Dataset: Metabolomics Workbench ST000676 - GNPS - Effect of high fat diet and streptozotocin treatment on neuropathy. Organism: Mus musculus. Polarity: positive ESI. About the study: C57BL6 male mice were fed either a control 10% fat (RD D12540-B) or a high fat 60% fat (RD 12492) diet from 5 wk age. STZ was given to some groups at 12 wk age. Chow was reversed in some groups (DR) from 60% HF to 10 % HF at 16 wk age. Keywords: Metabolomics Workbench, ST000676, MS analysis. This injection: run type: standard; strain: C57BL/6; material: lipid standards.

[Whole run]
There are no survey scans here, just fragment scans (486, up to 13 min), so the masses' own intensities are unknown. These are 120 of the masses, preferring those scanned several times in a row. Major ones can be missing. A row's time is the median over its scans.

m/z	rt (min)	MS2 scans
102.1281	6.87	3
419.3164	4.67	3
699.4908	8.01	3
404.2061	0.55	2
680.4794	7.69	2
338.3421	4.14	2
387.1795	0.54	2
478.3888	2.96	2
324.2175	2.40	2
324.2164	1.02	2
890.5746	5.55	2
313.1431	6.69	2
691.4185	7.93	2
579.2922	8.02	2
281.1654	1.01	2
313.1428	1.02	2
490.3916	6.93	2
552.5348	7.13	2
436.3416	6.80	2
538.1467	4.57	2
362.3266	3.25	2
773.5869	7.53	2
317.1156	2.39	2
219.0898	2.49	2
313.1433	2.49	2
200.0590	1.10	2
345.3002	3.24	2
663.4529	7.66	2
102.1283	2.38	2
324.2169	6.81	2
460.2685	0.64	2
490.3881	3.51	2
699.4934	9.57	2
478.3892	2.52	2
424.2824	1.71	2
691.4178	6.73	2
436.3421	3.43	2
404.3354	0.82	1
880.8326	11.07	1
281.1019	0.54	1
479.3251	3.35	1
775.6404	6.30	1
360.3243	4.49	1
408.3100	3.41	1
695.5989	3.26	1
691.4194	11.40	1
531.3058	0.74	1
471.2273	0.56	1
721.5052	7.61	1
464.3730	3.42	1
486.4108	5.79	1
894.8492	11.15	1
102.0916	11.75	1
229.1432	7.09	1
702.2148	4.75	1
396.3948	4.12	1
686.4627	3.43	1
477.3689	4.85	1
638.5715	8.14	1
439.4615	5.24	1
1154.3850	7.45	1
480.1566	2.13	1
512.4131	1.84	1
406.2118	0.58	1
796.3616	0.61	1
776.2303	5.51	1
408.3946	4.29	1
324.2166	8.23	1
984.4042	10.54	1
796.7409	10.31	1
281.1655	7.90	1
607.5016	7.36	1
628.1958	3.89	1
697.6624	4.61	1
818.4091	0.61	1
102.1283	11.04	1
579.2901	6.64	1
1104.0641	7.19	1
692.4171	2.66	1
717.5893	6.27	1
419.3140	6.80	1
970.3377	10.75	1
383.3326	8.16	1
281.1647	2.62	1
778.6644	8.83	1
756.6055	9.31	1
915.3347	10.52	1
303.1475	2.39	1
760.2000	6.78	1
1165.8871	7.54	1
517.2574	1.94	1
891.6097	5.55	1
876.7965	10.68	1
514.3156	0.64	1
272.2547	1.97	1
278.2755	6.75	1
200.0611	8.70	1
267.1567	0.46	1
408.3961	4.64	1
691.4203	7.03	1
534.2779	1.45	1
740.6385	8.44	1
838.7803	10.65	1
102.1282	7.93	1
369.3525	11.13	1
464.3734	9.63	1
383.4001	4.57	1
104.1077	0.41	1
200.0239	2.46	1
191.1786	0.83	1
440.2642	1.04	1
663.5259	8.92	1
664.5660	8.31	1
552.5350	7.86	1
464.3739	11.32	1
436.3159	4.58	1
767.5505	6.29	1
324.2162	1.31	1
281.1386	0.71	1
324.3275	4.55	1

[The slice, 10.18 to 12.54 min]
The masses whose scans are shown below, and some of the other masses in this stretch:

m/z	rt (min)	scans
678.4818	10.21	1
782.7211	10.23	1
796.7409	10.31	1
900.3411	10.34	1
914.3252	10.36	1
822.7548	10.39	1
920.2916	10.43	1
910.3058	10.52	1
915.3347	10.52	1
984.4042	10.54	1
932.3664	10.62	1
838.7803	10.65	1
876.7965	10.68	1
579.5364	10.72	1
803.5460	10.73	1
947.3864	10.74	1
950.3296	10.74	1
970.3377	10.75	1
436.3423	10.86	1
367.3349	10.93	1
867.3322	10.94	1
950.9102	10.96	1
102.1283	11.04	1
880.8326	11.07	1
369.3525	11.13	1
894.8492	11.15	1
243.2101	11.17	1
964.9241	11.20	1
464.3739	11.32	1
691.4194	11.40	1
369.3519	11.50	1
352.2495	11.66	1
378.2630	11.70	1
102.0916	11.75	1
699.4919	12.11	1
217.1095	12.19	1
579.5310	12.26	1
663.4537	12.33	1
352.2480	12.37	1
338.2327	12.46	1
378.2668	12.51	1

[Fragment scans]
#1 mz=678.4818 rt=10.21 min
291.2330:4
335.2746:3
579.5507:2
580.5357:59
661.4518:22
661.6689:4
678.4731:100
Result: Likely formula C35H64O11 ([M+NH4]+, ion C35H68NO11+).

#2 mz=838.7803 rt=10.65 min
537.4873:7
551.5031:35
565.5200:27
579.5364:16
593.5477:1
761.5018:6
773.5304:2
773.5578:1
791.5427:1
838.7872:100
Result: Likely formula C52H100O6 ([M+NH4]+, ion C52H104NO6+). Estimated probability 0.99. Likely class: Glycerolipids.
Assigned peaks:
  m/z 537.4873 C34H65O4+
  m/z 551.5031 C35H67O4+
  m/z 565.5200 C36H69O4+
  m/z 579.5364 C37H71O4+
  m/z 593.5477 C38H73O4+
  m/z 838.7872 C52H104NO6+ (precursor)

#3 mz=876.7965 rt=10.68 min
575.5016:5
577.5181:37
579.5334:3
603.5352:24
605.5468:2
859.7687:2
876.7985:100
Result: Best ion formula, uncertain: C55H106NO6+.
Assigned peaks:
  m/z 575.5016 C37H67O4+
  m/z 577.5181 C37H69O4+
  m/z 579.5334 C37H71O4+
  m/z 603.5352 C39H71O4+
  m/z 605.5468 C39H73O4+
  m/z 859.7687 C55H103O6+ (loss of NH3)
  m/z 876.7985 C55H106NO6+ (precursor)

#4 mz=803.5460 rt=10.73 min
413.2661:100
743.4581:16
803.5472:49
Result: Best ion formula, uncertain: C48H76NaO8+. Estimated probability 0.60. Likely class: Steroids and steroid derivatives.

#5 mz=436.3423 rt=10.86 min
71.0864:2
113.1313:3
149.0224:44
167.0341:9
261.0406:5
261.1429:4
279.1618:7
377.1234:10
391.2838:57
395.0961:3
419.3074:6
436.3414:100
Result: Likely formula C26H42O4 ([M+NH4]+, ion C26H46NO4+). Estimated probability 0.88. Likely class: Benzene and substituted derivatives. A better scan would help confirm this.
Assigned peaks:
  m/z 71.0864 C5H11+
  m/z 113.1313 C8H17+
  m/z 149.0224 C8H5O3+
  m/z 167.0341 C8H7O4+
  m/z 279.1618 C16H23O4+ (loss of C10H23N)
  m/z 391.2838 C24H39O4+ (loss of C2H7N)
  m/z 436.3414 C26H46NO4+ (precursor)

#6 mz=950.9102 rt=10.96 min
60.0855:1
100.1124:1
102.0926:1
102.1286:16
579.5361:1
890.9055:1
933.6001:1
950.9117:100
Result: Best ion formula, uncertain: C60H120NO6+. A better scan would help confirm this. Estimated probability 0.75.
Assigned peaks:
  m/z 579.5361 C37H71O4+
  m/z 950.9117 C60H120NO6+ (precursor)

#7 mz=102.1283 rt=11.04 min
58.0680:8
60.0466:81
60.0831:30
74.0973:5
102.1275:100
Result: Best ion formula, uncertain: C6H16N+.

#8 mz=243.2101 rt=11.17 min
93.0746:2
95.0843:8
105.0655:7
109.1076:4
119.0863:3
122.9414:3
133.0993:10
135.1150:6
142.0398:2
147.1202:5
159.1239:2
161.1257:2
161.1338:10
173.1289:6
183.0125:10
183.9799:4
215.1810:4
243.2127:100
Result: Best ion formula, uncertain: C18H27+. A better scan would help confirm this.

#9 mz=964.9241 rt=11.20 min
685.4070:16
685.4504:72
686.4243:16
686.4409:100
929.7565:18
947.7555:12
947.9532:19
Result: Best ion formula, uncertain: C61H122NO6+.

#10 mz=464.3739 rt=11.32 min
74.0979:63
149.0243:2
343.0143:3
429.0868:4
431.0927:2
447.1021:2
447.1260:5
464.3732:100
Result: Best ion formula, uncertain: C28H50NO4+. Estimated probability 0.76. Likely class: Steroids and steroid derivatives.
Assigned peaks:
  m/z 74.0979 C4H12N+
  m/z 464.3732 C28H50NO4+ (precursor)

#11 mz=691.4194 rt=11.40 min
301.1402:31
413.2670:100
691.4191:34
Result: The ion is C40H60NaO8+. A better scan would help confirm this. Estimated probability 0.91.

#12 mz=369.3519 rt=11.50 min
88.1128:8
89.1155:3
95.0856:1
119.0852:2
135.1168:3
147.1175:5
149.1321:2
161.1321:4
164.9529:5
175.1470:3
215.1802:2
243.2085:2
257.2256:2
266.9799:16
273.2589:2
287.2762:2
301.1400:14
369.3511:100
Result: The ion is C27H45+.

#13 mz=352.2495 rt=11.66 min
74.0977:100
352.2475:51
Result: The ion is C20H34NO4+. A better scan would help confirm this. Estimated probability 0.95.
Assigned peaks:
  m/z 74.0977 C4H12N+
  m/z 352.2475 C20H34NO4+ (precursor)

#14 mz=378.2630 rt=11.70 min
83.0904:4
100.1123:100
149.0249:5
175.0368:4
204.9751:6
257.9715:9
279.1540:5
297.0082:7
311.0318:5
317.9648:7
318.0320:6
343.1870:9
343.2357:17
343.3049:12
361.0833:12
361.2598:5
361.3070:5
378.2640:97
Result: Best ion formula, uncertain: C22H36NO4+. Estimated probability 0.54.
Assigned peaks:
  m/z 100.1123 C6H14N+
  m/z 378.2640 C22H36NO4+ (precursor)

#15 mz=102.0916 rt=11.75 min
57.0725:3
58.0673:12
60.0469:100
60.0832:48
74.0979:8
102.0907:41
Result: Best ion formula, uncertain: C5H12NO+.

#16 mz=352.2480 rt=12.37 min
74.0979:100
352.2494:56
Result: The ion is C20H34NO4+. A better scan would help confirm this. Estimated probability 0.95.
Assigned peaks:
  m/z 74.0979 C4H12N+
  m/z 352.2494 C20H34NO4+ (precursor)

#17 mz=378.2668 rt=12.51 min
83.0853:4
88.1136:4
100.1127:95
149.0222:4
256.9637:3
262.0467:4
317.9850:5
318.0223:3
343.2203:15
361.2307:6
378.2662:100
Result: Fragments with one fitting formula: 100.1127 C6H14N+. Tentative formulas, best first: C19H40NO4S+, score 0.45; C22H36NO4+, score 0.14.

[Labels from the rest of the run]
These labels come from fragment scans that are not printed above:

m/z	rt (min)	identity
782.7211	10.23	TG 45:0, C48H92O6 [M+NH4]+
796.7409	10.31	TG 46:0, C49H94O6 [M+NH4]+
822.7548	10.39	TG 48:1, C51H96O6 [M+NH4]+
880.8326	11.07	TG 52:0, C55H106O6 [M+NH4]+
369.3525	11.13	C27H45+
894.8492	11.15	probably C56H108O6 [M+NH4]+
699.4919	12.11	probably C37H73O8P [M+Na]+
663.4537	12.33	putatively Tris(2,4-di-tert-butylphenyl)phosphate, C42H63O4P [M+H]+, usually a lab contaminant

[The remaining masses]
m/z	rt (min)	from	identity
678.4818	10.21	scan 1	probably C35H64O11 [M+NH4]+
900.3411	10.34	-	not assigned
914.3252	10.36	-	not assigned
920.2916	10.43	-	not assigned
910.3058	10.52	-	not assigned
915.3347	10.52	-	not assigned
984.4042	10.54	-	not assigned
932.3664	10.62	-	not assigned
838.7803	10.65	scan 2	probably C52H100O6 [M+NH4]+
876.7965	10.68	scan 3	tentatively C55H106NO6+
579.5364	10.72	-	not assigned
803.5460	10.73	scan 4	tentatively C48H76NaO8+
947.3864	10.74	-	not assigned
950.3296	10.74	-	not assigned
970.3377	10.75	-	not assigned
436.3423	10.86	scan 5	probably C26H42O4 [M+NH4]+
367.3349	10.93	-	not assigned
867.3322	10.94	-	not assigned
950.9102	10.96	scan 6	tentatively C60H120NO6+
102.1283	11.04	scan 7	tentatively C6H16N+
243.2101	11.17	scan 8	tentatively C18H27+
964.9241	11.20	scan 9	tentatively C61H122NO6+
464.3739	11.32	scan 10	tentatively C28H50NO4+
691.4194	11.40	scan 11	probably C40H60NaO8+
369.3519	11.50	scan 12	probably C27H45+
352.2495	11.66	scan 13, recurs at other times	probably C20H34NO4+ (perhaps background, or a peak's tail)
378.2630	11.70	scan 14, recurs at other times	tentatively C22H36NO4+ (perhaps background, or a peak's tail)
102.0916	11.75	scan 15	tentatively C5H12NO+
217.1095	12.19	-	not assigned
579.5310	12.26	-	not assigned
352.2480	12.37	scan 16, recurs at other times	probably C20H34NO4+ (perhaps background, or a peak's tail)
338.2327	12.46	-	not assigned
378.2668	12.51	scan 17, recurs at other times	not assigned (perhaps background, or a peak's tail)